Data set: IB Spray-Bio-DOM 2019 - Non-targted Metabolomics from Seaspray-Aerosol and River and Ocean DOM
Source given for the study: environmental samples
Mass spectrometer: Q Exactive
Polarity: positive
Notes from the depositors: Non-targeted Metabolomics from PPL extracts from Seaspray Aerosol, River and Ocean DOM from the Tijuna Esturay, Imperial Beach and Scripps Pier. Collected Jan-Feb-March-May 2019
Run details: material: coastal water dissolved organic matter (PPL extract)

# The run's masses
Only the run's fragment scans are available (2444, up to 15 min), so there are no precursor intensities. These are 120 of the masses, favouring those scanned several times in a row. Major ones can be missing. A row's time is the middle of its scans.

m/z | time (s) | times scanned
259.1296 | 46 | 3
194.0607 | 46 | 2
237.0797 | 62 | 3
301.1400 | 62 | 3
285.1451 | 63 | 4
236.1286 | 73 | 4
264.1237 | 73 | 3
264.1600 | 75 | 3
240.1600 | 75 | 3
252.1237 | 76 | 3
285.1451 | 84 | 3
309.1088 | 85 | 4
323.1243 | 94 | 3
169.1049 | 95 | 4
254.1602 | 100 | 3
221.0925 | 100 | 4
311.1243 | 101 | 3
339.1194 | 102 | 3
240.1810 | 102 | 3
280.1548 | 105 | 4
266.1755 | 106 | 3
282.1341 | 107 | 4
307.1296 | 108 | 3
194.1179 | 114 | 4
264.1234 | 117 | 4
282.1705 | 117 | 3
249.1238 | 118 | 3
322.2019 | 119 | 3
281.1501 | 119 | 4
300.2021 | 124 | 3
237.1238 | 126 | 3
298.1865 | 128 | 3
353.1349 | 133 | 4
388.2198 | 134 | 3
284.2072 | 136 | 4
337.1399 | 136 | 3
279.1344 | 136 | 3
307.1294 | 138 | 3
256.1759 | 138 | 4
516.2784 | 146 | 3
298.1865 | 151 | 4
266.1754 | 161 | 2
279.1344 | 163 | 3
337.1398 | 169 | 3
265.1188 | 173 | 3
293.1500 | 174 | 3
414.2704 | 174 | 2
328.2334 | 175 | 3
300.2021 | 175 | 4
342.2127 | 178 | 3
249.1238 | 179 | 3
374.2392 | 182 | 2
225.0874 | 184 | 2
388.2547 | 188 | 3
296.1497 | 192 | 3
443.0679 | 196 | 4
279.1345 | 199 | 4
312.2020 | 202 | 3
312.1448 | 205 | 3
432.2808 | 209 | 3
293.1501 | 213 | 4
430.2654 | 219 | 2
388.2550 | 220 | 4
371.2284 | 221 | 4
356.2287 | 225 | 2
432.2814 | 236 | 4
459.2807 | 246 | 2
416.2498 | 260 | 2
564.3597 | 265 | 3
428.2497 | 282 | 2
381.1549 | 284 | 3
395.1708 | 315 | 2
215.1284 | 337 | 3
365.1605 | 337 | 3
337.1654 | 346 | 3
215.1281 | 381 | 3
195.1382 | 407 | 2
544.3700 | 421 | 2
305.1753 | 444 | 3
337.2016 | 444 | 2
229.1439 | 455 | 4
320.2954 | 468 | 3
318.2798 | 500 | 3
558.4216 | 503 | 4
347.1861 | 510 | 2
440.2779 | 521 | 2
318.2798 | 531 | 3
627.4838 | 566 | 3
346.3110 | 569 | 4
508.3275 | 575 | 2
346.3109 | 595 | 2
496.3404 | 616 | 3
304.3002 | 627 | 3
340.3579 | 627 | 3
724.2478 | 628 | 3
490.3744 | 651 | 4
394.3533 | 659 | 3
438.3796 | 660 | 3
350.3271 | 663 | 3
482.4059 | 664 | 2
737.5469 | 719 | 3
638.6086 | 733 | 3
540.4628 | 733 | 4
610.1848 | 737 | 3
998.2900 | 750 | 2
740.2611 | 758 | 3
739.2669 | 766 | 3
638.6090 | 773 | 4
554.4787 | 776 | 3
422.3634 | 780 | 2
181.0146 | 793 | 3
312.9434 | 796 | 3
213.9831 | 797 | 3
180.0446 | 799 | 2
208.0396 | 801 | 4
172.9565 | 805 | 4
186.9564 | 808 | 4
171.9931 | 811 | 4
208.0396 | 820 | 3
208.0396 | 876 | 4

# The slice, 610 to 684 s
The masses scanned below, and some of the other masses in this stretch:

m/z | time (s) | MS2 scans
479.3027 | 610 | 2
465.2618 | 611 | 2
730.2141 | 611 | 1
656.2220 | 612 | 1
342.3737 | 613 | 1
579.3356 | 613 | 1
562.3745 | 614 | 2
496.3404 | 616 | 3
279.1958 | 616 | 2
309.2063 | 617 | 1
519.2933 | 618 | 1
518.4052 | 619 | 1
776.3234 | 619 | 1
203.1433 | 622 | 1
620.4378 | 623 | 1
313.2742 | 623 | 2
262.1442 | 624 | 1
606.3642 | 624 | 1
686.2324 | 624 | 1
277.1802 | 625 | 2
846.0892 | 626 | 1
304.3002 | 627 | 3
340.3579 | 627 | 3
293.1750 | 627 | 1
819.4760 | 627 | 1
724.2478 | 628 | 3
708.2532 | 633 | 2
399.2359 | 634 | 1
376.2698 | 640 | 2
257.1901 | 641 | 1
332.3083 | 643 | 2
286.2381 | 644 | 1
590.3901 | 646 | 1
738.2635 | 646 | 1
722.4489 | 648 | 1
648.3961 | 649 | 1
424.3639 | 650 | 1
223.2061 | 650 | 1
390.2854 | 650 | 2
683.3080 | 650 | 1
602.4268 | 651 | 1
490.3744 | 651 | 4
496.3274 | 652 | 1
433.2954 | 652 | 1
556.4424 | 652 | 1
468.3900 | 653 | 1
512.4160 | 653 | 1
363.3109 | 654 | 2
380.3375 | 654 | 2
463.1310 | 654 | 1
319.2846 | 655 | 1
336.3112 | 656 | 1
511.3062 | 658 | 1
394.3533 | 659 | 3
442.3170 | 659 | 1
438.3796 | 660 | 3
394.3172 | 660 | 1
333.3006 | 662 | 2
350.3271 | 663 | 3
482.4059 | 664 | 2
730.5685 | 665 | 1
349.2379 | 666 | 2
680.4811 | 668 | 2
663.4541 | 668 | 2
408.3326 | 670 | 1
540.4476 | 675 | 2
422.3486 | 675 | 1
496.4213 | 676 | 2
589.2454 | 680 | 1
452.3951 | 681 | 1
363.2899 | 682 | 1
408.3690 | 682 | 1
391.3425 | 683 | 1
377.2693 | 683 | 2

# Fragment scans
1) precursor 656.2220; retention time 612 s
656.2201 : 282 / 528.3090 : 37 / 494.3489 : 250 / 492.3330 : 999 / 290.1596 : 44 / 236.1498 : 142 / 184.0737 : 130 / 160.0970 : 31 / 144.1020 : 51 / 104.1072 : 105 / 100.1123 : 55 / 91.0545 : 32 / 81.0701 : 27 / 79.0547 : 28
Fragments with one fitting formula: 144.1020 C7H14NO2+, 104.1072 C5H14NO+, 100.1123 C6H14N+. No confident formula. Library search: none.

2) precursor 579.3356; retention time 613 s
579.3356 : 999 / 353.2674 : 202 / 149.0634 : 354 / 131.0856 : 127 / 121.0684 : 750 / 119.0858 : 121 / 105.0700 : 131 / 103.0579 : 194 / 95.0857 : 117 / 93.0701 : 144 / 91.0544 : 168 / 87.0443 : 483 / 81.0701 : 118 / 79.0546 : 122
Ranked ion formulas (unconfirmed): C32H51O7S+ 0.84. If C32H51O7S+: fragments: 149.0634 C6H13O2S+, 131.0856 C10H11+, 121.0684 C5H13OS+, 119.0858 C9H11+, 105.0700 C8H9+, 103.0579 C5H11S+, 95.0857 C7H11+, 93.0701 C7H9+, 91.0544 C7H7+, 87.0443 C4H7O2+, 81.0701 C6H9+, 79.0546 C6H7+. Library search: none.

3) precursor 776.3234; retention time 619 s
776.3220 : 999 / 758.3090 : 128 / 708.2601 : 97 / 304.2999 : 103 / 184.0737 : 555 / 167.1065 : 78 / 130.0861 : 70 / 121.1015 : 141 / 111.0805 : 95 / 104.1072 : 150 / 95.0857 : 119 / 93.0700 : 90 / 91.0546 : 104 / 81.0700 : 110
Mass differences fit C5H8 to 708.2601. Fragments with one fitting formula: 130.0861 C6H12NO2+, 121.1015 C9H13+, 111.0805 C7H11O+, 104.1072 C5H14NO+, 95.0857 C7H11+, 93.0700 C7H9+, 91.0546 C7H7+, 81.0700 C6H9+. Commonly read as 104.1072 (choline), 91.0546 (benzyl or tropylium), though other structures fit. No confident formula. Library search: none.

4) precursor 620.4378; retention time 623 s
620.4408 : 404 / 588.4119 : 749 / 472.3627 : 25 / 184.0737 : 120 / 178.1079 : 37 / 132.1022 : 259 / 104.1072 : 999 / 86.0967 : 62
The ion is C32H62NO10+. A better scan would help confirm this. (p = 0.91).
Peaks:
m/z 620.4408 precursor
m/z 588.4119 C31H58NO9+

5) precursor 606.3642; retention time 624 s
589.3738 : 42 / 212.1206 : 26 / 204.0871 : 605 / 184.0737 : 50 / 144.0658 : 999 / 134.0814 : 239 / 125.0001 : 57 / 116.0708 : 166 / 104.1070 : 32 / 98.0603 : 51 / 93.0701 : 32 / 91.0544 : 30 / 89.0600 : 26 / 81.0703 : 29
Fragments with one fitting formula: 144.0658 C6H10NO3+, 134.0814 C5H12NO3+, 116.0708 C5H10NO2+, 98.0603 C5H8NO+. Ranked ion formulas (unconfirmed): C33H52NO9+ 0.71. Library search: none.

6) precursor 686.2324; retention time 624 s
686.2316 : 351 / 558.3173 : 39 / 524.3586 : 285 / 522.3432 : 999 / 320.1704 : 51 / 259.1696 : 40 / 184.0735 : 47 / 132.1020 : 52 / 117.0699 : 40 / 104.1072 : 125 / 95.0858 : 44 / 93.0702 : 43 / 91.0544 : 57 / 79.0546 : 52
Fragments with one fitting formula: 132.1020 C6H14NO2+, 104.1072 C5H14NO+, 91.0544 C7H7+, 79.0546 C6H7+. No confident formula. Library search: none.

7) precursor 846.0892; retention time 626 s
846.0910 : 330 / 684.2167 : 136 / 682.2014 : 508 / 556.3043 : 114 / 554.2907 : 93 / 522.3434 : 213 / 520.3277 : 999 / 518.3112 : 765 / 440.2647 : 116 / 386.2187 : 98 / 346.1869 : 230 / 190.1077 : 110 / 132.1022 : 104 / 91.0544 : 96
Fragments with one fitting formula: 132.1022 C6H14NO2+, 91.0544 C7H7+. No confident formula. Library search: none.

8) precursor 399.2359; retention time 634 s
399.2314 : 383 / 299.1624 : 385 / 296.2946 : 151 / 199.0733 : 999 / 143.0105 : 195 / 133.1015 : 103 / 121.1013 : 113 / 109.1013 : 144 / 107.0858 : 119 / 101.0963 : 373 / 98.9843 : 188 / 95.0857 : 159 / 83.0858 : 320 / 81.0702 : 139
Fragments with one fitting formula: 133.1015 C10H13+, 121.1013 C9H13+, 109.1013 C8H13+, 107.0858 C8H11+, 101.0963 C6H13O+, 95.0857 C7H11+, 83.0858 C6H11+, 81.0702 C6H9+. Ranked ion formulas (unconfirmed): C19H36NaO7+ 0.13. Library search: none.

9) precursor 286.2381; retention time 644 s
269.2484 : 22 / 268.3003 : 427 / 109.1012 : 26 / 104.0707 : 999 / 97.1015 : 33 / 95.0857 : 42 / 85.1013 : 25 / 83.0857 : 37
Likely formula C16H31NO3 ([M+H]+, ion C16H32NO3+). (p = 0.75).
Peaks:
m/z 104.0707 C4H10NO2+
m/z 95.0857 C7H11+

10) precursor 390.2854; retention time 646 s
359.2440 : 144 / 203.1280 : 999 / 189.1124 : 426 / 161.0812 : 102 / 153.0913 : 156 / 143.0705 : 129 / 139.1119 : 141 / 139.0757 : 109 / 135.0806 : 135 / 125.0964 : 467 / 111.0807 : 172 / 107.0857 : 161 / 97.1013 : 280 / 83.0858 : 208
Likely formula C20H36O6 ([M+NH4]+, ion C20H40NO6+). (p = 0.87).
Peaks:
m/z 359.2440 C19H35O6+
m/z 203.1280 C10H19O4+
m/z 189.1124 C9H17O4+
m/z 161.0812 C7H13O4+
m/z 153.0913 C9H13O2+
m/z 143.0705 C7H11O3+
m/z 139.1119 C9H15O+
m/z 139.0757 C8H11O2+
m/z 135.0806 C9H11O+
m/z 125.0964 C8H13O+
m/z 111.0807 C7H11O+
m/z 107.0857 C8H11+
m/z 97.1013 C7H13+
m/z 83.0858 C6H11+

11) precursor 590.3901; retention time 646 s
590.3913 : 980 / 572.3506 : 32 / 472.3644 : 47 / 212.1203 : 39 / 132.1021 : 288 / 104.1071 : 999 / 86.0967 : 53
Ranked ion formulas (unconfirmed): C30H56NO10+ 0.64. If C30H56NO10+: assigned product ions: 472.3644 C26H50NO6+, 132.1021 C6H14NO2+, 104.1071 C5H14NO+, 86.0967 C5H12N+. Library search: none.

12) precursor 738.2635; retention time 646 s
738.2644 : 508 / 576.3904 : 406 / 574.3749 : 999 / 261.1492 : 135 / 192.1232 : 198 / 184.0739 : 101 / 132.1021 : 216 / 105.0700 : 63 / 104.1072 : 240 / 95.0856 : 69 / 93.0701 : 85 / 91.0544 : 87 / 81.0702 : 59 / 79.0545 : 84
Fragments with one fitting formula: 132.1021 C6H14NO2+, 105.0700 C8H9+, 104.1072 C5H14NO+, 95.0856 C7H11+, 93.0701 C7H9+, 91.0544 C7H7+, 81.0702 C6H9+, 79.0545 C6H7+. Commonly read as 104.1072 (choline), though other structures fit. No confident formula. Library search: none.

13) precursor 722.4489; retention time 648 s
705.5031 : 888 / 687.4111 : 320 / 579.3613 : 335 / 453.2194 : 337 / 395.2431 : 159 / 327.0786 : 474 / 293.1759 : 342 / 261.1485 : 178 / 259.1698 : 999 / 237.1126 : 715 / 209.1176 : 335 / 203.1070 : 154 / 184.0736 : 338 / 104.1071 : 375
Mass differences fit H2O + NH3 to 687.4111. Fragments with one fitting formula: 104.1071 C5H14NO+. Commonly read as 104.1071 (choline), though other structures fit. No confident formula. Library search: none.

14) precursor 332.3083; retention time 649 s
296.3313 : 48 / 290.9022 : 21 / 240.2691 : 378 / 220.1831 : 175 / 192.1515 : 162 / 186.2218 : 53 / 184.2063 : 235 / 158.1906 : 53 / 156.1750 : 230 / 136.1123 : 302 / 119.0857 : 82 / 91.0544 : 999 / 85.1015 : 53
Fragments with one fitting formula: 158.1906 C10H24N+, 156.1750 C10H22N+, 119.0857 C9H11+, 91.0544 C7H7+, 85.1015 C6H13+. Commonly read as 91.0544 (benzyl or tropylium), though other structures fit. Ranked ion formulas (unconfirmed): C20H43ClN+ 0.10. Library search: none.

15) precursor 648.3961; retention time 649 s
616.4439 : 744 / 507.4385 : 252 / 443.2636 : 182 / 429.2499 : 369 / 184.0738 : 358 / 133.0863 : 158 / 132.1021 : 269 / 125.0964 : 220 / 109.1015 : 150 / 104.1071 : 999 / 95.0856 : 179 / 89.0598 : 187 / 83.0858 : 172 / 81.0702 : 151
Fragments with one fitting formula: 133.0863 C6H13O3+, 132.1021 C6H14NO2+, 125.0964 C8H13O+, 109.1015 C8H13+, 104.1071 C5H14NO+, 95.0856 C7H11+, 89.0598 C4H9O2+, 83.0858 C6H11+, 81.0702 C6H9+. Commonly read as 133.0863 (polyethylene glycol unit), 104.1071 (choline), 89.0598 (polyethylene glycol unit), though other structures fit. No confident formula. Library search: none.

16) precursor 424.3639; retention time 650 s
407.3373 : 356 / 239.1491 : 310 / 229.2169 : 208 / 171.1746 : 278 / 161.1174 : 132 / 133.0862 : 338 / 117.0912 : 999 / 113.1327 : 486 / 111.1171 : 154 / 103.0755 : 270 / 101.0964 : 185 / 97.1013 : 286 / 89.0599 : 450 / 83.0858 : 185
[M+NH4]+ of C22H46O6; probably Laureth-5, CCCCCCCCCCCCOCCOCCOCCOCCOCCO or a near isomer. (p = 0.80). Class: Organooxygen compounds.
Peaks:
m/z 407.3373 C22H47O6+
m/z 239.1491 C10H23O6+
m/z 229.2169 C14H29O2+
m/z 171.1746 C11H23O+
m/z 161.1174 C8H17O3+
m/z 117.0912 C6H13O2+
m/z 113.1327 C8H17+
m/z 111.1171 C8H15+
m/z 103.0755 C5H11O2+
m/z 101.0964 C6H13O+
m/z 97.1013 C7H13+
m/z 83.0858 C6H11+
Candidates for C22H46O6 [M+NH4]+, with the chance of each:
Laureth-5, CCCCCCCCCCCCOCCOCCOCCOCCOCCO: 25%
none of these: 75%

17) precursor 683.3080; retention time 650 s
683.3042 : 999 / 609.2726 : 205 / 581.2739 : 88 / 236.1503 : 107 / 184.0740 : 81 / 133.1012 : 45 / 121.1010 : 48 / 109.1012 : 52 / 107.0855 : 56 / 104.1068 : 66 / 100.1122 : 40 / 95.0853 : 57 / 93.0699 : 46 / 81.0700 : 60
Fragments with one fitting formula: 133.1012 C10H13+, 121.1010 C9H13+, 109.1012 C8H13+, 107.0855 C8H11+, 104.1068 C5H14NO+, 100.1122 C6H14N+, 95.0853 C7H11+, 93.0699 C7H9+, 81.0700 C6H9+. Commonly read as 104.1068 (choline), though other structures fit. No confident formula. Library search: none.

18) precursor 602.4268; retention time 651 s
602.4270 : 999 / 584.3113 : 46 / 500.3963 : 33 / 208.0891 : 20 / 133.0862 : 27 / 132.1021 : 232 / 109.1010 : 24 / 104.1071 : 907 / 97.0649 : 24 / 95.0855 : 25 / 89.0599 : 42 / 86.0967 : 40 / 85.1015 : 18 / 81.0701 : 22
Fragments with one fitting formula: 132.1021 C6H14NO2+, 104.1071 C5H14NO+. Commonly read as 104.1071 (choline), though other structures fit. Ranked ion formulas (unconfirmed): C32H60NO9+ 0.71. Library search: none.

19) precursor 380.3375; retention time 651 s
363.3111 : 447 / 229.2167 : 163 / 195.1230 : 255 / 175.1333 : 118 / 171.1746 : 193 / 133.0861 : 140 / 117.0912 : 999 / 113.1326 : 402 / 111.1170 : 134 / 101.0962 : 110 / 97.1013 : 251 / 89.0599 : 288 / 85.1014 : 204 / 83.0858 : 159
[M+NH4]+ of C20H42O5; probably 3,6,9,12-Tetraoxatetracosan-1-ol, CCCCCCCCCCCCOCCOCCOCCOCCO or a near isomer. (p = 0.78). Class: Organooxygen compounds.
Peaks:
m/z 363.3111 C20H43O5+
m/z 195.1230 C8H19O5+
m/z 175.1333 C9H19O3+
m/z 171.1746 C11H23O+
m/z 117.0912 C6H13O2+
m/z 113.1326 C8H17+
m/z 111.1170 C8H15+
m/z 101.0962 C6H13O+
m/z 97.1013 C7H13+
m/z 85.1014 C6H13+
m/z 83.0858 C6H11+
Candidates for C20H42O5 [M+NH4]+, with the chance of each:
3,6,9,12-Tetraoxatetracosan-1-ol, CCCCCCCCCCCCOCCOCCOCCOCCO: 42%
CCCCCCCCOCC(C)OCC(C)OCC(C)OCC(C)O: 5%
none of these: 53%

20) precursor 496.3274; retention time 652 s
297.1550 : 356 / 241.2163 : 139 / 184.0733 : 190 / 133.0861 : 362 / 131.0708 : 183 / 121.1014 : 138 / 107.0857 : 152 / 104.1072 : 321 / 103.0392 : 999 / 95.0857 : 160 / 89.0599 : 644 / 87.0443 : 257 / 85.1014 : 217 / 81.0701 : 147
Best ion formula, uncertain: C27H46NO7+. (p = 0.82).
Peaks:
m/z 241.2163 C15H29O2+
m/z 131.0708 C6H11O3+
m/z 121.1014 C9H13+
m/z 107.0857 C8H11+
m/z 104.1072 C5H14NO+
m/z 103.0392 C4H7O3+
m/z 95.0857 C7H11+
m/z 87.0443 C4H7O2+
m/z 85.1014 C6H13+
m/z 81.0701 C6H9+

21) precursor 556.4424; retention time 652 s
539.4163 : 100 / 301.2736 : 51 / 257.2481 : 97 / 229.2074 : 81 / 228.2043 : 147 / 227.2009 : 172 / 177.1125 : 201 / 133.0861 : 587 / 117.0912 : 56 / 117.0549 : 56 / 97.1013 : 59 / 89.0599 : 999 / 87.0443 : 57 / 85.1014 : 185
Tentatively Octaethylene glycol monododecyl ether, CCCCCCCCCCCCOCCOCCOCCOCCOCCOCCOCCOCCO or a related isomer (C28H58O9, [M+NH4]+). (p = 0.57). Class: Organooxygen compounds.
Peaks:
m/z 539.4163 C28H59O9+
m/z 301.2736 C18H37O3+
m/z 257.2481 C16H33O2+
m/z 227.2009 C14H27O2+
m/z 177.1125 C8H17O4+
m/z 133.0861 C6H13O3+
m/z 117.0912 C6H13O2+
m/z 117.0549 C5H9O3+
m/z 97.1013 C7H13+
m/z 89.0599 C4H9O2+
m/z 87.0443 C4H7O2+
m/z 85.1014 C6H13+

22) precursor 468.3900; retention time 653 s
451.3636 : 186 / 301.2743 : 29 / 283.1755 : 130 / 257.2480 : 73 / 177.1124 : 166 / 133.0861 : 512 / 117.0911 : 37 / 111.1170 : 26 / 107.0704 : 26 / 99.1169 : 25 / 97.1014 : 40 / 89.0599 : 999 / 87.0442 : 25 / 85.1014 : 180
Likely formula C24H50O7 ([M+NH4]+, ion C24H54NO7+). (p = 0.82). Class: Organooxygen compounds.
Peaks:
m/z 451.3636 C24H51O7+
m/z 283.1755 C12H27O7+
m/z 257.2480 C16H33O2+
m/z 97.1014 C7H13+
m/z 85.1014 C6H13+
Candidates for C24H50O7 [M+NH4]+, with the chance of each:
Hexaethylene glycol monododecyl ether, CCCCCCCCCCCCOCCOCCOCCOCCOCCOCCO: 38%
CCCCCCCCCCC(C)OCCOCCOCCOCCOCCOCCO (in silico): 5%
none of these: 57%

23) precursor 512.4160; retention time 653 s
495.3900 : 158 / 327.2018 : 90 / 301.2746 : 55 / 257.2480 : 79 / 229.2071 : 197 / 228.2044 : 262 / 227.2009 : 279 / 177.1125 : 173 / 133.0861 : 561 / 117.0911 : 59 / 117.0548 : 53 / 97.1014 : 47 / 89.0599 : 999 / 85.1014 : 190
Tentatively Dodecylheptaglycol, CCCCCCCCCCCCOCCOCCOCCOCCOCCOCCOCCO or a related isomer (C26H54O8, [M+NH4]+). (p = 0.68). Class: Organooxygen compounds.
Peaks:
m/z 495.3900 C26H55O8+
m/z 327.2018 C14H31O8+
m/z 257.2480 C16H33O2+
m/z 227.2009 C14H27O2+
m/z 177.1125 C8H17O4+
m/z 133.0861 C6H13O3+
m/z 117.0911 C6H13O2+
m/z 117.0548 C5H9O3+
m/z 97.1014 C7H13+
m/z 89.0599 C4H9O2+
m/z 85.1014 C6H13+

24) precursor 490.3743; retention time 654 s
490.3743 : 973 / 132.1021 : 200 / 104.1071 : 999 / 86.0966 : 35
[M+H]+ of C26H51NO7; probably LDGCC 16:0, CCCCCCCCCCCCCCCC(=O)OCC(O)COC(OCC[N+](C)(C)C)C(=O)[O-] or a near isomer. (p = 0.84).
Peaks:
m/z 490.3743 precursor
m/z 132.1021 C6H14NO2+
m/z 104.1071 C5H14NO+

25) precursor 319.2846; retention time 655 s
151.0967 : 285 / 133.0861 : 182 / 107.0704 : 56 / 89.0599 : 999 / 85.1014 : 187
Putatively Triethylene Glycol Monododecyl Ether (C18H38O4, [M+H]+): CCCCCCCCCCCCOCCOCCOCCO Chain isomers are possible.
Peaks:
m/z 151.0967 C6H15O4+
m/z 107.0704 C4H11O3+
m/z 85.1014 C6H13+

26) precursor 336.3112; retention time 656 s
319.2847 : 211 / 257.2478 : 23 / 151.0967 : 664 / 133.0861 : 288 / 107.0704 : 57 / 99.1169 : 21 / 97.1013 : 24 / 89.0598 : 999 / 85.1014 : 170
Elutes with scan 25, and the two masses fit one molecule, C18H38O4, as [M+H]+ there and [M+NH4]+ here. [M+NH4]+ of C18H38O4; probably Triethylene Glycol Monododecyl Ether, CCCCCCCCCCCCOCCOCCOCCO or a near isomer. (p = 0.72). Class: Organooxygen compounds.
Peaks:
m/z 319.2847 C18H39O4+
m/z 151.0967 C6H15O4+
m/z 107.0704 C4H11O3+
m/z 85.1014 C6H13+

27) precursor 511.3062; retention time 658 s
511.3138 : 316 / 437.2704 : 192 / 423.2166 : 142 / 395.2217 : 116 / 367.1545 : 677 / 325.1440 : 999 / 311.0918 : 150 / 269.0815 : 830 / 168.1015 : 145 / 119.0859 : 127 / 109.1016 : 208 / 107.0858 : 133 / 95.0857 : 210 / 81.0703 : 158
Best ion formula, uncertain: C31H43O6+. (p = 0.84).
Peaks:
m/z 437.2704 C28H37O4+
m/z 423.2166 C26H31O5+
m/z 395.2217 C25H31O4+
m/z 367.1545 C22H23O5+
m/z 325.1440 C20H21O4+
m/z 311.0918 C18H15O5+
m/z 269.0815 C16H13O4+
m/z 119.0859 C9H11+
m/z 109.1016 C8H13+
m/z 107.0858 C8H11+
m/z 95.0857 C7H11+
m/z 81.0703 C6H9+

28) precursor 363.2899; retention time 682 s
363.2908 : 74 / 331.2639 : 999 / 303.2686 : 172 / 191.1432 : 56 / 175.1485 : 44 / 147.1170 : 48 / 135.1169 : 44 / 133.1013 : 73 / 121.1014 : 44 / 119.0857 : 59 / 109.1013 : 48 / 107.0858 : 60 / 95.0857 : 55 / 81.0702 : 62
The ion is C23H39O3+. (p = 1.00).
Peaks:
m/z 363.2908 precursor
m/z 331.2639 C22H35O2+
m/z 303.2686 C21H35O+
m/z 191.1432 C13H19O+
m/z 175.1485 C13H19+
m/z 147.1170 C11H15+
m/z 135.1169 C10H15+
m/z 133.1013 C10H13+
m/z 121.1014 C9H13+
m/z 119.0857 C9H11+
m/z 109.1013 C8H13+
m/z 107.0858 C8H11+
m/z 95.0857 C7H11+
m/z 81.0702 C6H9+

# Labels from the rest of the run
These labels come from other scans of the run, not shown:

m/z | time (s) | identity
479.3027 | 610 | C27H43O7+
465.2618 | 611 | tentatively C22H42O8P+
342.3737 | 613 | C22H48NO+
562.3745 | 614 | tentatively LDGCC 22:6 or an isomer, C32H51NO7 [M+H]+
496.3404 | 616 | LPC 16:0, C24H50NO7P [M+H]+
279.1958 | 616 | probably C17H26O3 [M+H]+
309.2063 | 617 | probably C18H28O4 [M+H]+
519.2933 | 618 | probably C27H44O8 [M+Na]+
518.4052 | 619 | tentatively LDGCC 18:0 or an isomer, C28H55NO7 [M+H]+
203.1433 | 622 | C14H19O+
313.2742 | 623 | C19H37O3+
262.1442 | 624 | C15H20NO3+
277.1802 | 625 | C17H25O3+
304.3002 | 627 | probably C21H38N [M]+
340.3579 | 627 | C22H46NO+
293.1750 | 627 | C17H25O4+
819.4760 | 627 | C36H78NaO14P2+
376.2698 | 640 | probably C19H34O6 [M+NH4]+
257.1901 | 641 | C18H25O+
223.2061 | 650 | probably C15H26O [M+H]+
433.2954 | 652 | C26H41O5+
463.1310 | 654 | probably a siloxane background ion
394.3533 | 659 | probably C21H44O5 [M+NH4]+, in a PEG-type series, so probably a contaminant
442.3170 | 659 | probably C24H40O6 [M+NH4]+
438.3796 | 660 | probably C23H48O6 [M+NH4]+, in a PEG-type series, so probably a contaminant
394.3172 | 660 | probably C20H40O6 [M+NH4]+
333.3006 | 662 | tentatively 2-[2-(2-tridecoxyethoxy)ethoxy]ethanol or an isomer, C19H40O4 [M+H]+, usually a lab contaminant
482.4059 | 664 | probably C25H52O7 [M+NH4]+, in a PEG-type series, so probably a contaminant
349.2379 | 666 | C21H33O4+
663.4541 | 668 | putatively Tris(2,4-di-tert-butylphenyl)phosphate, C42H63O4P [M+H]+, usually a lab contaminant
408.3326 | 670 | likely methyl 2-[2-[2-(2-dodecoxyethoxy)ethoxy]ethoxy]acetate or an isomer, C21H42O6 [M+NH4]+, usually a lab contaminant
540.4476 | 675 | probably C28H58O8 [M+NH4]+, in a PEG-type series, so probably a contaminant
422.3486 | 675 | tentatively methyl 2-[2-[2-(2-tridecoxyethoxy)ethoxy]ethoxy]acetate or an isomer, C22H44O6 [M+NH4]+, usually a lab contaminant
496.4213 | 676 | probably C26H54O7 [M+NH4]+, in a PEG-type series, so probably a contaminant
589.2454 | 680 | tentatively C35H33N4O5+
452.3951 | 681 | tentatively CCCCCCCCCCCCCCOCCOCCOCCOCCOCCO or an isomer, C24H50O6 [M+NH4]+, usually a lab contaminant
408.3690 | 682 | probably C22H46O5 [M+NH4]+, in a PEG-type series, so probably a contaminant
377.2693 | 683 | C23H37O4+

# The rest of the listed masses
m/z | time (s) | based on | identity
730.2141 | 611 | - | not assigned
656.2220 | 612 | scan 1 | not assigned
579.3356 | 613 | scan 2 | not assigned
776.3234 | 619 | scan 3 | not assigned
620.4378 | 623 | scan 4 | probably C32H62NO10+
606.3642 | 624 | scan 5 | not assigned
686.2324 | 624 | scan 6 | not assigned
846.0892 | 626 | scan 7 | not assigned
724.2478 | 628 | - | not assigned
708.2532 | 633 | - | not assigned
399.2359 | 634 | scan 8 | not assigned
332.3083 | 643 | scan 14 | not assigned
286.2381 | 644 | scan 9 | probably C16H31NO3 [M+H]+
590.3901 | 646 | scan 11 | not assigned
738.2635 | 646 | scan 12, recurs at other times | not assigned (perhaps background, or a peak's tail)
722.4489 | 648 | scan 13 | not assigned
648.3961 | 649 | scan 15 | not assigned
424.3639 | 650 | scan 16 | likely Laureth-5 or an isomer, C22H46O6 [M+NH4]+, usually a lab contaminant
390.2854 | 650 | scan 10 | probably C20H36O6 [M+NH4]+
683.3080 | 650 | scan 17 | not assigned
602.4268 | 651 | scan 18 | not assigned
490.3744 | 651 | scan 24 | likely LDGCC 16:0 or an isomer, C26H51NO7 [M+H]+
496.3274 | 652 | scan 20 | tentatively C27H46NO7+
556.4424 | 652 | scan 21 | tentatively Octaethylene glycol monododecyl ether or an isomer, C28H58O9 [M+NH4]+, usually a lab contaminant
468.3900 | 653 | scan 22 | probably C24H50O7 [M+NH4]+, in a PEG-type series, so probably a contaminant
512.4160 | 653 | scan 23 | tentatively Dodecylheptaglycol or an isomer, C26H54O8 [M+NH4]+, usually a lab contaminant
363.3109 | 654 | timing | probably [M+H]+ of the molecule that gives 380.3375 (likely 3,6,9,12-Tetraoxatetracosan-1-ol or an isomer), usually a lab contaminant
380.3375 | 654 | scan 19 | likely 3,6,9,12-Tetraoxatetracosan-1-ol or an isomer, C20H42O5 [M+NH4]+, usually a lab contaminant
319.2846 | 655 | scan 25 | putatively Triethylene Glycol Monododecyl Ether or an isomer, C18H38O4 [M+H]+, usually a lab contaminant
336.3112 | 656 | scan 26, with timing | probably [M+NH4]+ of the molecule that gives 319.2846 (putatively Triethylene Glycol Monododecyl Ether or an isomer), usually a lab contaminant
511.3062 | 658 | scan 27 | tentatively C31H43O6+
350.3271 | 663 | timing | probably [M+NH4]+ of the molecule that gives 333.3006 (tentatively 2-[2-(2-tridecoxyethoxy)ethoxy]ethanol or an isomer), usually a lab contaminant
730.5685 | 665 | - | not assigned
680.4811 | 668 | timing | probably [M+NH4]+ of the molecule that gives 663.4541 (putatively Tris(2,4-di-tert-butylphenyl)phosphate), usually a lab contaminant
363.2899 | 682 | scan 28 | C23H39O3+
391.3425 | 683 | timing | probably [M+H]+ of the molecule that gives 408.3690 (C22H46O5), in a PEG-type series, so probably a contaminant

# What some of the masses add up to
- At 654 s, 2 masses probably come from one molecule, likely 3,6,9,12-Tetraoxatetracosan-1-ol or an isomer (C20H42O5), usually a lab contaminant: 380.3375 [M+NH4]+ and 363.3109 [M+H]+.
- At 655 s, 2 masses probably come from one molecule, putatively Triethylene Glycol Monododecyl Ether or an isomer (C18H38O4), usually a lab contaminant: 319.2846 [M+H]+ and 336.3112 [M+NH4]+.
- At 662 s, 2 masses probably come from one molecule, tentatively 2-[2-(2-tridecoxyethoxy)ethoxy]ethanol or an isomer (C19H40O4), usually a lab contaminant: 333.3006 [M+H]+ and 350.3271 [M+NH4]+.
- At 668 s, 2 masses probably come from one molecule, putatively Tris(2,4-di-tert-butylphenyl)phosphate (C42H63O4P), usually a lab contaminant: 663.4541 [M+H]+ and 680.4811 [M+NH4]+.
- At 682 s, 2 masses probably come from one molecule, C22H46O5, in a PEG-type series, so probably a contaminant: 408.3690 [M+NH4]+ and 391.3425 [M+H]+.